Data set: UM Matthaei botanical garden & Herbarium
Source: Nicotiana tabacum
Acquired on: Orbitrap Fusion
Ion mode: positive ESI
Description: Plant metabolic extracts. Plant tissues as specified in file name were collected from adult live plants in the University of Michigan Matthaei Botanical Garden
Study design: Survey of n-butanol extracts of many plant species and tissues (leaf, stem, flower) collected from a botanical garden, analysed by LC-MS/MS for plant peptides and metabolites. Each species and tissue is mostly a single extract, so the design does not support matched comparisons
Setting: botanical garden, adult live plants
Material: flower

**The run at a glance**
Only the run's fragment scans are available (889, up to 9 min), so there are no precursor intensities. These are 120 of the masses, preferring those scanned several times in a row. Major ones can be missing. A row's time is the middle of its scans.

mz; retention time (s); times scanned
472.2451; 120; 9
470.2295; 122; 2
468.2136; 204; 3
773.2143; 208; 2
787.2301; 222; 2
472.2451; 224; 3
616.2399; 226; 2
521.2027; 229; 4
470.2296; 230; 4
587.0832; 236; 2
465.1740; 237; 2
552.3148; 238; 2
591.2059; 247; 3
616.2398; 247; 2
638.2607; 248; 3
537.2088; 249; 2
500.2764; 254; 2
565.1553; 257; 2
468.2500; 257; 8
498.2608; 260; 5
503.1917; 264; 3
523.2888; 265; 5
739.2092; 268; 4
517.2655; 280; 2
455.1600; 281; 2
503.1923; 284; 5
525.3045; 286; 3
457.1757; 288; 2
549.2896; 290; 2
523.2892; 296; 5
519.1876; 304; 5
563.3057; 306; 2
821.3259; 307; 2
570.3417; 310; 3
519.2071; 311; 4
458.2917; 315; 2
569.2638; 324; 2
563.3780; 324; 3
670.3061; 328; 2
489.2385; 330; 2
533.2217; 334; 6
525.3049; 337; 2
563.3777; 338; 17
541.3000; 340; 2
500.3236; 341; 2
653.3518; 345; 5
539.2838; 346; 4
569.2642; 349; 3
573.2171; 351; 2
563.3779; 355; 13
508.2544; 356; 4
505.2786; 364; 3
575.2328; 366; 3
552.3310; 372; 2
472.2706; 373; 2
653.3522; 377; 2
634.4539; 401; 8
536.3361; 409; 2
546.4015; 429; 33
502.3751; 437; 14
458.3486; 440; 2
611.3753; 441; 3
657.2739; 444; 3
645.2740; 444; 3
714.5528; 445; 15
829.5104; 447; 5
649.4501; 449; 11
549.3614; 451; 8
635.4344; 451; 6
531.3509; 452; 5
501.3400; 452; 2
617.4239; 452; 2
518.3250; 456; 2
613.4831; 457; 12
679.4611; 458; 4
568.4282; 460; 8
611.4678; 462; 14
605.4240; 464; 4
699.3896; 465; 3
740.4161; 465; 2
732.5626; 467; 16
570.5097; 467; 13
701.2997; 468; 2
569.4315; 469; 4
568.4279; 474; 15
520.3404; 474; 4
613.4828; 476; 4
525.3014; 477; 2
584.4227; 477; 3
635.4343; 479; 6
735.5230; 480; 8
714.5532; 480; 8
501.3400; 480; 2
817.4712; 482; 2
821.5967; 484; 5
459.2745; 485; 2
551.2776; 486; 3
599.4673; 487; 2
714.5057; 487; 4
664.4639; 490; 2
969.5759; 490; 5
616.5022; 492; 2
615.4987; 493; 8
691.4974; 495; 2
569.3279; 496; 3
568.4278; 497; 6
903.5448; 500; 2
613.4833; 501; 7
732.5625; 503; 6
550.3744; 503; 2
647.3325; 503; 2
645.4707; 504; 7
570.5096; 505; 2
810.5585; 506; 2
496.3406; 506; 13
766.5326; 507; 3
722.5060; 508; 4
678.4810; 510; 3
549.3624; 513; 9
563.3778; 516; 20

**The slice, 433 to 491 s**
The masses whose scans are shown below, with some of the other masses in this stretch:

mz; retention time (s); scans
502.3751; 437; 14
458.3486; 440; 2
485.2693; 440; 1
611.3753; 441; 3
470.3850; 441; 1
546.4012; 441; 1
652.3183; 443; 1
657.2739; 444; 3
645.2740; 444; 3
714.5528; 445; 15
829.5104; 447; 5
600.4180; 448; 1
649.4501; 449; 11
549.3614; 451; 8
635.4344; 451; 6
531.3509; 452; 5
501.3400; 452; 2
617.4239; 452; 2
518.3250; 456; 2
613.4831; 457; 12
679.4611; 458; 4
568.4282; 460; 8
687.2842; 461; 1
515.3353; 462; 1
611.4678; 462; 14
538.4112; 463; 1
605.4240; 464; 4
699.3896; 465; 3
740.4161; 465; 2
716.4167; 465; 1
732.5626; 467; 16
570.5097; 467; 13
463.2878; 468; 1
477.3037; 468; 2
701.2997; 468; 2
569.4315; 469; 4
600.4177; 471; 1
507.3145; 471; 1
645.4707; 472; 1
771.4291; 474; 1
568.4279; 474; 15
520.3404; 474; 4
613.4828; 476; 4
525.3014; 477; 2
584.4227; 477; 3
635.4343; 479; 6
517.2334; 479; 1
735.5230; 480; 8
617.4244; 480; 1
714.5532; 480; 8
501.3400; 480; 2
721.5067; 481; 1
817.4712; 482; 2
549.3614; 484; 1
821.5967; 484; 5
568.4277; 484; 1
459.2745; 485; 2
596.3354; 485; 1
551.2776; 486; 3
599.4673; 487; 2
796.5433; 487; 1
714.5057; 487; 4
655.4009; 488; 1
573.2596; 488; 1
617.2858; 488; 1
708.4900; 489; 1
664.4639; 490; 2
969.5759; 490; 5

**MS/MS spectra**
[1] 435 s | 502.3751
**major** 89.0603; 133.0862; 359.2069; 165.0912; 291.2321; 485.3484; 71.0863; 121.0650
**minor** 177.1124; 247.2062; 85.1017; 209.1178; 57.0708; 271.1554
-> Ion C27H52NO7+, likely [M+NH4]+ of C27H48O7; structure open. Class: Benzene and substituted derivatives.
Possible structures for C27H48O7 [M+NH4]+ (probability): CCCCCCC(C)(C)c1ccc(OCCOCCOCCOCCOCCOCCO)cc1 0.21; CCCCCCCCCc1ccc(OCCOCCOCCOCCOCCOCCO)cc1 0.14; not listed 0.65
Fragment ions: 485.3484 = C27H49O7+ loss of NH3; 359.2069 = C18H31O7+ loss of C9H21N; 271.1554 = C14H23O5+; 247.2062 = C17H27O+; 209.1178 = C12H17O3+; 165.0912 = C10H13O2+; 121.0650 = C8H9O+; 85.1017 = C6H13+; 71.0863 = C5H11+; 57.0708 = C4H9+

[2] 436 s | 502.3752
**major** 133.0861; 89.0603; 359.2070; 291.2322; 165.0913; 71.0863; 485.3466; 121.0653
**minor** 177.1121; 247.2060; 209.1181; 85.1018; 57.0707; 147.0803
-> Ion C27H52NO7+, likely [M+NH4]+ of C27H48O7; structure open. Class: Benzene and substituted derivatives.
Possible structures for C27H48O7 [M+NH4]+ (probability): CCCCCCC(C)(C)c1ccc(OCCOCCOCCOCCOCCOCCO)cc1 0.21; CCCCCCCCCc1ccc(OCCOCCOCCOCCOCCOCCO)cc1 0.14; not listed 0.65
Fragment ions: 485.3466 = C27H49O7+ loss of NH3; 359.2070 = C18H31O7+ loss of C9H21N; 247.2060 = C17H27O+; 209.1181 = C12H17O3+; 165.0913 = C10H13O2+; 147.0803 = C10H11O+; 121.0653 = C8H9O+; 85.1018 = C6H13+; 71.0863 = C5H11+; 57.0707 = C4H9+

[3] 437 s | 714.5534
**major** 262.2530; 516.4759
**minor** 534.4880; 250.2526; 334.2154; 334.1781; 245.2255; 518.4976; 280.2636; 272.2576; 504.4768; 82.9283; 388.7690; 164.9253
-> A weak lead: HexCer 34:2;O3, C40H75NO9, [M+H]+.
Fragment ions: 534.4880 = C34H64NO3+ loss of C6H12O6; 504.4768 = C33H62NO2+; 280.2636 = C18H34NO+; 262.2530 = C18H32N+; 250.2526 = C17H32N+

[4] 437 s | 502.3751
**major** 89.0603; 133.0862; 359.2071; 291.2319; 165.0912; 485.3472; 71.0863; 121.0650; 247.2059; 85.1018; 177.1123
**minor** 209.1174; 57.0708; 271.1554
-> Ion C27H52NO7+, likely [M+NH4]+ of C27H48O7; structure open. Class: Benzene and substituted derivatives.
Possible structures for C27H48O7 [M+NH4]+ (probability): CCCCCCC(C)(C)c1ccc(OCCOCCOCCOCCOCCOCCO)cc1 0.21; CCCCCCCCCc1ccc(OCCOCCOCCOCCOCCOCCO)cc1 0.14; not listed 0.65
Fragment ions: 485.3472 = C27H49O7+ loss of NH3; 359.2071 = C18H31O7+ loss of C9H21N; 271.1554 = C14H23O5+; 247.2059 = C17H27O+; 209.1174 = C12H17O3+; 165.0912 = C10H13O2+; 121.0650 = C8H9O+; 85.1018 = C6H13+; 71.0863 = C5H11+; 57.0708 = C4H9+

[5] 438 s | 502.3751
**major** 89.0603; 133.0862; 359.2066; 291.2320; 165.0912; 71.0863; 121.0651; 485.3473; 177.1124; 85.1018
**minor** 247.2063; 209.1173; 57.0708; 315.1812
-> Ion C27H52NO7+, likely [M+NH4]+ of C27H48O7; structure open. Class: Benzene and substituted derivatives.
Possible structures for C27H48O7 [M+NH4]+ (probability): CCCCCCC(C)(C)c1ccc(OCCOCCOCCOCCOCCOCCO)cc1 0.21; CCCCCCCCCc1ccc(OCCOCCOCCOCCOCCOCCO)cc1 0.14; not listed 0.65
Fragment ions: 485.3473 = C27H49O7+ loss of NH3; 359.2066 = C18H31O7+ loss of C9H21N; 315.1812 = C16H27O6+ loss of C11H25NO; 247.2063 = C17H27O+; 209.1173 = C12H17O3+; 165.0912 = C10H13O2+; 121.0651 = C8H9O+; 85.1018 = C6H13+; 71.0863 = C5H11+; 57.0708 = C4H9+

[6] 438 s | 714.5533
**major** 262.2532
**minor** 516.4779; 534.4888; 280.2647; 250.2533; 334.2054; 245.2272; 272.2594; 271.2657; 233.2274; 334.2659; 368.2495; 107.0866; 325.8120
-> A weak lead: HexCer 34:2;O3, C40H75NO9, [M+H]+.
Fragment ions: 534.4888 = C34H64NO3+ loss of C6H12O6; 516.4779 = C34H62NO2+ loss of C6H14O7; 280.2647 = C18H34NO+; 272.2594 = C16H34NO2+; 262.2532 = C18H32N+; 250.2533 = C17H32N+; 245.2272 = C18H29+

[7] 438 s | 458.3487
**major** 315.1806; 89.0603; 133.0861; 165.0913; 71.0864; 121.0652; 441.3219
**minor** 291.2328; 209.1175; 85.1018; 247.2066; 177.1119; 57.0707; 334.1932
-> Ion C25H48NO6+, likely [M+NH4]+ of C25H44O6; structure open. Class: Benzene and substituted derivatives.
Possible structures for C25H44O6 [M+NH4]+ (probability): CCCCCCC(C)(C)c1ccc(OCCOCCOCCOCCOCCO)cc1 0.28; CCCCCCCCCc1ccc(OCCOCCOCCOCCOCCO)cc1 0.14; not listed 0.58
Fragment ions: 441.3219 = C25H45O6+ loss of NH3; 315.1806 = C16H27O6+ loss of C9H21N; 247.2066 = C17H27O+; 209.1175 = C12H17O3+; 165.0913 = C10H13O2+; 121.0652 = C8H9O+; 85.1018 = C6H13+; 71.0864 = C5H11+; 57.0707 = C4H9+

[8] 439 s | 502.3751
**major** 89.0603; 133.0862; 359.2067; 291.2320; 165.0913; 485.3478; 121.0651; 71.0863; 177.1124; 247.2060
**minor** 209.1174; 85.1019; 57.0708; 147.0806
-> Ion C27H52NO7+, likely [M+NH4]+ of C27H48O7; structure open. Class: Benzene and substituted derivatives.
Possible structures for C27H48O7 [M+NH4]+ (probability): CCCCCCC(C)(C)c1ccc(OCCOCCOCCOCCOCCOCCO)cc1 0.21; CCCCCCCCCc1ccc(OCCOCCOCCOCCOCCOCCO)cc1 0.14; not listed 0.65
Fragment ions: 485.3478 = C27H49O7+ loss of NH3; 359.2067 = C18H31O7+ loss of C9H21N; 247.2060 = C17H27O+; 209.1174 = C12H17O3+; 165.0913 = C10H13O2+; 147.0806 = C10H11O+; 121.0651 = C8H9O+; 85.1019 = C6H13+; 71.0863 = C5H11+; 57.0708 = C4H9+

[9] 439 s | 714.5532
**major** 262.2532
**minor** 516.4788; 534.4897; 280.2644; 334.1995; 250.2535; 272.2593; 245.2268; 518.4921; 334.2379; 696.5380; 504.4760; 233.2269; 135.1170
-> A weak lead: HexCer 34:2;O3, C40H75NO9, [M+H]+.
Fragment ions: 534.4897 = C34H64NO3+ loss of C6H12O6; 518.4921 = C34H64NO2+ loss of C6H12O7; 516.4788 = C34H62NO2+ loss of C6H14O7; 334.2379 = C20H32NO3+; 280.2644 = C18H34NO+; 272.2593 = C16H34NO2+; 262.2532 = C18H32N+; 250.2535 = C17H32N+; 245.2268 = C18H29+

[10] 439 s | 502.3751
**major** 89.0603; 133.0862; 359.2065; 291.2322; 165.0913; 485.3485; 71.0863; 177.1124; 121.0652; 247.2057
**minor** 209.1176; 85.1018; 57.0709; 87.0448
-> Ion C27H52NO7+, likely [M+NH4]+ of C27H48O7; structure open. Class: Benzene and substituted derivatives.
Possible structures for C27H48O7 [M+NH4]+ (probability): CCCCCCC(C)(C)c1ccc(OCCOCCOCCOCCOCCOCCO)cc1 0.21; CCCCCCCCCc1ccc(OCCOCCOCCOCCOCCOCCO)cc1 0.14; not listed 0.65
Fragment ions: 485.3485 = C27H49O7+ loss of NH3; 359.2065 = C18H31O7+ loss of C9H21N; 247.2057 = C17H27O+; 209.1176 = C12H17O3+; 165.0913 = C10H13O2+; 121.0652 = C8H9O+; 87.0448 = C4H7O2+; 85.1018 = C6H13+; 71.0863 = C5H11+; 57.0709 = C4H9+

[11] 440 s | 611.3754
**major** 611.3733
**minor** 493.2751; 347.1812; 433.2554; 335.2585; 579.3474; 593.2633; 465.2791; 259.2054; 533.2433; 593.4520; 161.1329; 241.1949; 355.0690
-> By mass alone: 161.1329 C12H17+. Formula candidates: C40H51O5+ 0.18.

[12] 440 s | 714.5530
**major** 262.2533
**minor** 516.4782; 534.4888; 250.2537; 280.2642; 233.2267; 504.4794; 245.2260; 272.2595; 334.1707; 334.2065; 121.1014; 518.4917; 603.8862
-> A weak lead: HexCer 34:2;O3, C40H75NO9, [M+H]+.
Fragment ions: 534.4888 = C34H64NO3+ loss of C6H12O6; 516.4782 = C34H62NO2+ loss of C6H14O7; 504.4794 = C33H62NO2+; 280.2642 = C18H34NO+; 272.2595 = C16H34NO2+; 262.2533 = C18H32N+; 250.2537 = C17H32N+; 245.2260 = C18H29+; 233.2267 = C17H29+

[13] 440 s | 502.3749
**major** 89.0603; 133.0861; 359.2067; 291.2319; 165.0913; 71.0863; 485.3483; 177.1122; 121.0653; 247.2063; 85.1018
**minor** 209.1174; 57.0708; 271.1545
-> Ion C27H52NO7+, likely [M+NH4]+ of C27H48O7; structure open. Class: Benzene and substituted derivatives.
Possible structures for C27H48O7 [M+NH4]+ (probability): CCCCCCC(C)(C)c1ccc(OCCOCCOCCOCCOCCOCCO)cc1 0.21; CCCCCCCCCc1ccc(OCCOCCOCCOCCOCCOCCO)cc1 0.14; not listed 0.65
Fragment ions: 485.3483 = C27H49O7+ loss of NH3; 359.2067 = C18H31O7+ loss of C9H21N; 271.1545 = C14H23O5+; 247.2063 = C17H27O+; 209.1174 = C12H17O3+; 165.0913 = C10H13O2+; 121.0653 = C8H9O+; 85.1018 = C6H13+; 71.0863 = C5H11+; 57.0708 = C4H9+

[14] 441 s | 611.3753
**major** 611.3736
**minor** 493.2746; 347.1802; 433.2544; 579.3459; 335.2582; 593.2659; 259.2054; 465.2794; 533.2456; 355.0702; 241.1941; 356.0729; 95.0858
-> By mass alone: 95.0858 C7H11+. Formula candidates: C40H51O5+ 0.17.

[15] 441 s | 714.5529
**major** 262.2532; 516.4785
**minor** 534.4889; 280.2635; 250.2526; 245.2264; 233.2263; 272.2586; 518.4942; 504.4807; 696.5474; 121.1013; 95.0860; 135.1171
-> A weak lead: HexCer 34:2;O3, C40H75NO9, [M+H]+.
Fragment ions: 534.4889 = C34H64NO3+ loss of C6H12O6; 518.4942 = C34H64NO2+ loss of C6H12O7; 516.4785 = C34H62NO2+ loss of C6H14O7; 504.4807 = C33H62NO2+; 280.2635 = C18H34NO+; 272.2586 = C16H34NO2+; 262.2532 = C18H32N+; 250.2526 = C17H32N+; 245.2264 = C18H29+; 233.2263 = C17H29+

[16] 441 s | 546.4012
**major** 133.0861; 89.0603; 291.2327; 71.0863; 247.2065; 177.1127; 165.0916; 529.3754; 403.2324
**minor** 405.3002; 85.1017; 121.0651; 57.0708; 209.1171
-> [M+NH4]+ of C29H52O8; best candidate, uncertain: CCCCCCCCCc1ccc(OCCOCCOCCOCCOCCOCCOCCO)cc1. Class: Phenol ethers.
Possible structures for C29H52O8 [M+NH4]+ (probability): CCCCCCCCCc1ccc(OCCOCCOCCOCCOCCOCCOCCO)cc1 0.54; CCCCCCC(C)(C)c1ccc(OCCOCCOCCOCCOCCOCCOCCO)cc1 0.09; CCC(C)CCC(CC)c1ccc(OCCOCCOCCOCCOCCOCCOCCO)cc1 0.04; not listed 0.33
Fragment ions: 529.3754 = C29H53O8+ loss of NH3; 403.2324 = C20H35O8+ loss of C9H21N; 291.2327 = C19H31O2+; 247.2065 = C17H27O+; 209.1171 = C12H17O3+; 165.0916 = C10H13O2+; 121.0651 = C8H9O+; 85.1017 = C6H13+; 71.0863 = C5H11+; 57.0708 = C4H9+

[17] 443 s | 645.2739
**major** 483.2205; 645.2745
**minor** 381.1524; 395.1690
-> Losses from the precursor: C6H10O5 to 483.2205. Formula candidates: C28H46NaO15+ 0.77; C34H45O10S+ 0.17. Top candidate: [M+Na]+ of C28H46O15. If C28H46NaO15+: peaks explained: 483.2205 C22H36NaO10+, 395.1690 C18H28NaO8+, 381.1524 C17H26NaO8+.

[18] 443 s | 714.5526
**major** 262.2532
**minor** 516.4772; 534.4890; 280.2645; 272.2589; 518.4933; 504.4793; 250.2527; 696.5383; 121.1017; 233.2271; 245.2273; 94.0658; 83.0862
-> A weak lead: HexCer 34:2;O3, C40H75NO9, [M+H]+.
Fragment ions: 534.4890 = C34H64NO3+ loss of C6H12O6; 518.4933 = C34H64NO2+ loss of C6H12O7; 516.4772 = C34H62NO2+ loss of C6H14O7; 504.4793 = C33H62NO2+; 280.2645 = C18H34NO+; 272.2589 = C16H34NO2+; 262.2532 = C18H32N+; 250.2527 = C17H32N+

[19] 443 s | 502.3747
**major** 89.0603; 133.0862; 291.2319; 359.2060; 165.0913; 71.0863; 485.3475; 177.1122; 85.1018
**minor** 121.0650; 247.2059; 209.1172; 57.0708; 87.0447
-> Ion C27H52NO7+, likely [M+NH4]+ of C27H48O7; structure open. Class: Benzene and substituted derivatives.
Possible structures for C27H48O7 [M+NH4]+ (probability): CCCCCCC(C)(C)c1ccc(OCCOCCOCCOCCOCCOCCO)cc1 0.21; CCCCCCCCCc1ccc(OCCOCCOCCOCCOCCOCCO)cc1 0.14; not listed 0.65
Fragment ions: 485.3475 = C27H49O7+ loss of NH3; 359.2060 = C18H31O7+ loss of C9H21N; 247.2059 = C17H27O+; 209.1172 = C12H17O3+; 165.0913 = C10H13O2+; 121.0650 = C8H9O+; 87.0447 = C4H7O2+; 85.1018 = C6H13+; 71.0863 = C5H11+; 57.0708 = C4H9+

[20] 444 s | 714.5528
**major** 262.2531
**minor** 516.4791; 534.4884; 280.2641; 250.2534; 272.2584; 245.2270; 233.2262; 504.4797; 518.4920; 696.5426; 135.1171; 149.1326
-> A weak lead: HexCer 34:2;O3, C40H75NO9, [M+H]+.
Fragment ions: 534.4884 = C34H64NO3+ loss of C6H12O6; 516.4791 = C34H62NO2+ loss of C6H14O7; 504.4797 = C33H62NO2+; 280.2641 = C18H34NO+; 272.2584 = C16H34NO2+; 262.2531 = C18H32N+; 250.2534 = C17H32N+; 245.2270 = C18H29+; 233.2262 = C17H29+

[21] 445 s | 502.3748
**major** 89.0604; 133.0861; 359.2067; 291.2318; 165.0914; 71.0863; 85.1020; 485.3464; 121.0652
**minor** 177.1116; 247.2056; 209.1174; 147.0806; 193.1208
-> Ion C27H52NO7+, likely [M+NH4]+ of C27H48O7; structure open. Class: Benzene and substituted derivatives.
Possible structures for C27H48O7 [M+NH4]+ (probability): CCCCCCC(C)(C)c1ccc(OCCOCCOCCOCCOCCOCCO)cc1 0.21; CCCCCCCCCc1ccc(OCCOCCOCCOCCOCCOCCO)cc1 0.14; not listed 0.65
Fragment ions: 485.3464 = C27H49O7+ loss of NH3; 359.2067 = C18H31O7+ loss of C9H21N; 247.2056 = C17H27O+; 209.1174 = C12H17O3+; 165.0914 = C10H13O2+; 147.0806 = C10H11O+; 121.0652 = C8H9O+; 85.1020 = C6H13+; 71.0863 = C5H11+

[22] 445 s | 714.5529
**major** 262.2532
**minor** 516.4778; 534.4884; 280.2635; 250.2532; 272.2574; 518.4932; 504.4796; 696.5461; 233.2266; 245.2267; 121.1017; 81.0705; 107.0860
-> A weak lead: HexCer 34:2;O3, C40H75NO9, [M+H]+.
Fragment ions: 534.4884 = C34H64NO3+ loss of C6H12O6; 518.4932 = C34H64NO2+ loss of C6H12O7; 516.4778 = C34H62NO2+ loss of C6H14O7; 280.2635 = C18H34NO+; 262.2532 = C18H32N+; 250.2532 = C17H32N+

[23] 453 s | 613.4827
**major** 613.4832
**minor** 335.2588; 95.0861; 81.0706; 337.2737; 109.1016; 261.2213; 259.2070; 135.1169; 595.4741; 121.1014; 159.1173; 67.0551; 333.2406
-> Ion C39H65O5+, likely [M+H]+ of C39H64O5; structure open. Class: Glycerolipids.
Fragment ions: 613.4832 = precursor; 595.4741 = C39H63O4+ loss of H2O; 337.2737 = C21H37O3+; 335.2588 = C21H35O3+; 261.2213 = C18H29O+; 259.2070 = C18H27O+; 159.1173 = C12H15+; 135.1169 = C10H15+; 121.1014 = C9H13+; 109.1016 = C8H13+; 95.0861 = C7H11+; 81.0706 = C6H9+; 67.0551 = C5H7+

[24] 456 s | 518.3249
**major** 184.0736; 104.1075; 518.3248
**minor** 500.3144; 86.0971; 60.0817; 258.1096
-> Fragments are those of a lysophosphatidylcholine. Mass fits LPC 18:3, C26H48NO7P, as [M+H]+.
Fragment ions: 518.3248 = precursor; 500.3144 = C26H47NO6P+ loss of H2O; 184.0736 = C5H15NO4P+; 104.1075 = C5H14NO+; 86.0971 = C5H12N+

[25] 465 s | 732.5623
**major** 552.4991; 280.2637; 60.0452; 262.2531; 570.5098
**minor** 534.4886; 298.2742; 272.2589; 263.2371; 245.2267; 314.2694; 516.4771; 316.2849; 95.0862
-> Ion C40H78NO10+, likely [M+H]+ of C40H77NO10; structure open. Class: Sphingolipids.
Fragment ions: 570.5098 = C34H68NO5+ loss of C6H10O5; 552.4991 = C34H66NO4+ loss of C6H12O6; 534.4886 = C34H64NO3+ loss of C6H14O7; 314.2694 = C18H36NO3+; 298.2742 = C18H36NO2+; 280.2637 = C18H34NO+; 272.2589 = C16H34NO2+; 263.2371 = C18H31O+; 262.2531 = C18H32N+; 245.2267 = C18H29+; 60.0452 = C2H6NO+

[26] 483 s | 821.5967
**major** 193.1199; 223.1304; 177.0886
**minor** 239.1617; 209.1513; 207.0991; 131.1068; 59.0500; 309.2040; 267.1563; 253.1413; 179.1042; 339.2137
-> By mass alone: 131.1068 C7H15O2+, 59.0500 C3H7O+.

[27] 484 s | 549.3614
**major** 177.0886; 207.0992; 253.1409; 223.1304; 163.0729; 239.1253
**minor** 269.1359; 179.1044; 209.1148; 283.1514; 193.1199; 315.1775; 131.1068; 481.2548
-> Formula candidates: C26H54NaO10+ 0.12.

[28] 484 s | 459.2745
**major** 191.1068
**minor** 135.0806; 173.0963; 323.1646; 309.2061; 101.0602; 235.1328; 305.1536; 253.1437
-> Likely CCCCOCCOCC(O)COc1ccc(C(C)(C)c2ccc(OCC3CO3)cc2)cc1 (C27H38O6, [M+H]+). Class: Benzene and substituted derivatives.
Possible structures for C27H38O6 [M+H]+ (probability): CCCCOCCOCC(O)COc1ccc(C(C)(C)c2ccc(OCC3CO3)cc2)cc1 0.71; not listed 0.29
Fragment ions: 309.2061 = C18H29O4+ from *C(C)(C)c1ccc(OCC(O)COCCOCCCC)cc1; 191.1068 = C12H15O2+ from *C(C)(C)c1ccc(OCC2CO2)cc1; 173.0963 = C12H13O+; 135.0806 = C9H11O+

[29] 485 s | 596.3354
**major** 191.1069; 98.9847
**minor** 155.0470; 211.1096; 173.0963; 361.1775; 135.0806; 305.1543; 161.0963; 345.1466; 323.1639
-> Ion C31H51NO8P+, likely [M+NH4]+ of C31H47O8P; structure open.
Fragment ions: 361.1775 = C17H30O6P+; 211.1096 = C8H20O4P+; 191.1069 = C12H15O2+; 173.0963 = C12H13O+; 155.0470 = C4H12O4P+; 135.0806 = C9H11O+; 98.9847 = H4O4P+

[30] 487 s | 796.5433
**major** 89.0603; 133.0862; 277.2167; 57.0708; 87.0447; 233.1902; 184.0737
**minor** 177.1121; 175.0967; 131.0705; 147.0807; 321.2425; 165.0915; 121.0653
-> By mass alone: 133.0862 C6H13O3+, 131.0705 C6H11O3+, 121.0653 C8H9O+, 89.0603 C4H9O2+, 87.0447 C4H7O2+, 57.0708 C4H9+. Commonly read as 133.0862 (polyethylene glycol unit), 89.0603 (polyethylene glycol unit), though other structures fit.

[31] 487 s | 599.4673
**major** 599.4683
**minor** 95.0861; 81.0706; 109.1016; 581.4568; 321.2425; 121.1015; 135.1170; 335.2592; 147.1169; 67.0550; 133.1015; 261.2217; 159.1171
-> Tentative composition C38H63O5+.
Fragment ions: 599.4683 = precursor; 581.4568 = C38H61O4+ loss of H2O; 335.2592 = C21H35O3+; 321.2425 = C20H33O3+; 261.2217 = C18H29O+; 159.1171 = C12H15+; 147.1169 = C11H15+; 135.1170 = C10H15+; 133.1015 = C10H13+; 121.1015 = C9H13+; 109.1016 = C8H13+; 95.0861 = C7H11+; 81.0706 = C6H9+; 67.0550 = C5H7+

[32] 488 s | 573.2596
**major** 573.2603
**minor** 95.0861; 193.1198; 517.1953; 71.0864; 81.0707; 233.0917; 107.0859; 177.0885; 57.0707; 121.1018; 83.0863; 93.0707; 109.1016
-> Ion C29H43NaO8P+, likely [M+Na]+ of C29H43O8P; structure open. Another ion of the same compound would help confirm this.
Fragment ions: 573.2603 = precursor; 517.1953 = C25H35NaO8P+ loss of C4H8; 233.0917 = C8H19NaO4P+; 193.1198 = C10H18NaO2+; 177.0885 = C9H14NaO2+; 121.1018 = C9H13+; 109.1016 = C8H13+; 107.0859 = C8H11+; 95.0861 = C7H11+; 93.0707 = C7H9+; 83.0863 = C6H11+; 81.0707 = C6H9+; 71.0864 = C5H11+; 57.0707 = C4H9+

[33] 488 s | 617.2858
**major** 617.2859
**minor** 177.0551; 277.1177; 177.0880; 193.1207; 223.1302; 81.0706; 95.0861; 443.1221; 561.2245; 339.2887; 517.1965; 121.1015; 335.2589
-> Losses from the precursor: C4H8 to 561.2245. By mass alone: 121.1015 C9H13+, 95.0861 C7H11+, 81.0706 C6H9+.

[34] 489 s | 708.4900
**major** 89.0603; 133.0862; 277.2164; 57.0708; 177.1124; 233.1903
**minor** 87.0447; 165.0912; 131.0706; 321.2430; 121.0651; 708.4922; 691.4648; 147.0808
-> [M+NH4]+ of C36H66O12; best candidate, uncertain: Octoxynol-11, CC(C)(C)CC(C)(C)c1ccc(OCCOCCOCCOCCOCCOCCOCCOCCOCCOCCOCCO)cc1. Class: Benzene and substituted derivatives.
Possible structures for C36H66O12 [M+NH4]+ (probability): Octoxynol-11, CC(C)(C)CC(C)(C)c1ccc(OCCOCCOCCOCCOCCOCCOCCOCCOCCOCCOCCO)cc1 0.64; CCCCCCCCc1ccc(OCCOCCOCCOCCOCCOCCOCCOCCOCCOCCOCCO)cc1 0.03; not listed 0.33
Fragment ions: 708.4922 = precursor; 691.4648 = C36H67O12+ loss of NH3; 321.2430 = C20H33O3+; 277.2164 = C18H29O2+; 233.1903 = C16H25O+; 177.1124 = C8H17O4+; 165.0912 = C10H13O2+; 147.0808 = C10H11O+; 133.0862 = C6H13O3+; 131.0706 = C6H11O3+; 121.0651 = C8H9O+; 89.0603 = C4H9O2+; 87.0447 = C4H7O2+; 57.0708 = C4H9+

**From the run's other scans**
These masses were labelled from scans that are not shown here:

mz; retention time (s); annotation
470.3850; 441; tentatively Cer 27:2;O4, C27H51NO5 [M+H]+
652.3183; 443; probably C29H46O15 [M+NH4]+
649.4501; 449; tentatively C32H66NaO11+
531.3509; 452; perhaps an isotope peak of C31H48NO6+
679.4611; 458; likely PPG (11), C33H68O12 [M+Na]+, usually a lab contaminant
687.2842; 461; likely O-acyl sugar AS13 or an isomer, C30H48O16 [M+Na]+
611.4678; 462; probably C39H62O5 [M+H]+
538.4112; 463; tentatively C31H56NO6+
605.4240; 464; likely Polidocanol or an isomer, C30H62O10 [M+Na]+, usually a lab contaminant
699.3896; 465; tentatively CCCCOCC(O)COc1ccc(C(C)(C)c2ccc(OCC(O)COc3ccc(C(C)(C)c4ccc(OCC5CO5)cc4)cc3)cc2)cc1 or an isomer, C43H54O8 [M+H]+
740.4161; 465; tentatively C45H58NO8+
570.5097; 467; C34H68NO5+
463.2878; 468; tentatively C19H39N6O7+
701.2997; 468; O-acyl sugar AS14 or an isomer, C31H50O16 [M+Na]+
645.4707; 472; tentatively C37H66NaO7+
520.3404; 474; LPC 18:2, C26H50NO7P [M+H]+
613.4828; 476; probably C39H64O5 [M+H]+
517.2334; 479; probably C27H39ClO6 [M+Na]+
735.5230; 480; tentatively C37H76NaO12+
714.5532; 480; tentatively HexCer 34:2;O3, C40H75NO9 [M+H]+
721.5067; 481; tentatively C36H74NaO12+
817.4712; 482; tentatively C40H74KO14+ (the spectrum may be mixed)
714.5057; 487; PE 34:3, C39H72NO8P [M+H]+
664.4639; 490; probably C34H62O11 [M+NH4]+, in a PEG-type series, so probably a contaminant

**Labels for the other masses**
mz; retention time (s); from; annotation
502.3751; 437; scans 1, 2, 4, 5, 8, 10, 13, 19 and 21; probably C27H48O7 [M+NH4]+
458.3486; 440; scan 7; probably C25H44O6 [M+NH4]+
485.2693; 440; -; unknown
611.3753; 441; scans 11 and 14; unknown
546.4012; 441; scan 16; tentatively CCCCCCCCCc1ccc(OCCOCCOCCOCCOCCOCCOCCO)cc1, C29H52O8 [M+NH4]+, usually a lab contaminant
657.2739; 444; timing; probably [M+Na]+ of the molecule that gives 652.3183 (C29H46O15)
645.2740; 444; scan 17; unknown
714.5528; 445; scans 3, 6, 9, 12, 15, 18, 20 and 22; tentatively HexCer 34:2;O3, C40H75NO9 [M+H]+
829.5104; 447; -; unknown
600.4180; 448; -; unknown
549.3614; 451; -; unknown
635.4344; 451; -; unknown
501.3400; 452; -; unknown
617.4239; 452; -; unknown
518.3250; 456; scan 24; LPC 18:3, C26H48NO7P [M+H]+
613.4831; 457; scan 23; probably C39H64O5 [M+H]+
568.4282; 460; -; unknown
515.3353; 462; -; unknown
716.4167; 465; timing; probably [M+NH4]+ of the molecule that gives 699.3896 (C43H54O8)
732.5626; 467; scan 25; probably C40H77NO10 [M+H]+
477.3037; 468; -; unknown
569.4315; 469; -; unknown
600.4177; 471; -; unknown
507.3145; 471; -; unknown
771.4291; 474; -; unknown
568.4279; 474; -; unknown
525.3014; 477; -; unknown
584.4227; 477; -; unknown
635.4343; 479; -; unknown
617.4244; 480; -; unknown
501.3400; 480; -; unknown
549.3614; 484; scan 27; unknown
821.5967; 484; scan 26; unknown
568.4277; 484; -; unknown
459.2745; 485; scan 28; likely CCCCOCCOCC(O)COc1ccc(C(C)(C)c2ccc(OCC3CO3)cc2)cc1, C27H38O6 [M+H]+, usually a lab contaminant
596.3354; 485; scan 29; probably C31H47O8P [M+NH4]+
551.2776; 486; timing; probably [M+H]+ of the molecule that gives 573.2596 (C29H43O8P)
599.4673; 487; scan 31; tentatively C38H63O5+
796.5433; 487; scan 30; unknown
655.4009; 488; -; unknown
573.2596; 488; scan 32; probably C29H43O8P [M+Na]+
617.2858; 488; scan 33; unknown
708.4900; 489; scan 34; tentatively Octoxynol-11, C36H66O12 [M+NH4]+, usually a lab contaminant
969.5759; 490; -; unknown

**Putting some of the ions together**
- At 443 s, 2 masses probably come from one molecule, C29H46O15: 652.3183 [M+NH4]+ and 657.2739 [M+Na]+.
- At 465 s, 2 masses probably come from one molecule, tentatively CCCCOCC(O)COc1ccc(C(C)(C)c2ccc(OCC(O)COc3ccc(C(C)(C)c4ccc(OCC5CO5)cc4)cc3)cc2)cc1 or an isomer (C43H54O8): 699.3896 [M+H]+ and 716.4167 [M+NH4]+.
- At 488 s, 2 masses probably come from one molecule, C29H43O8P: 573.2596 [M+Na]+ and 551.2776 [M+H]+.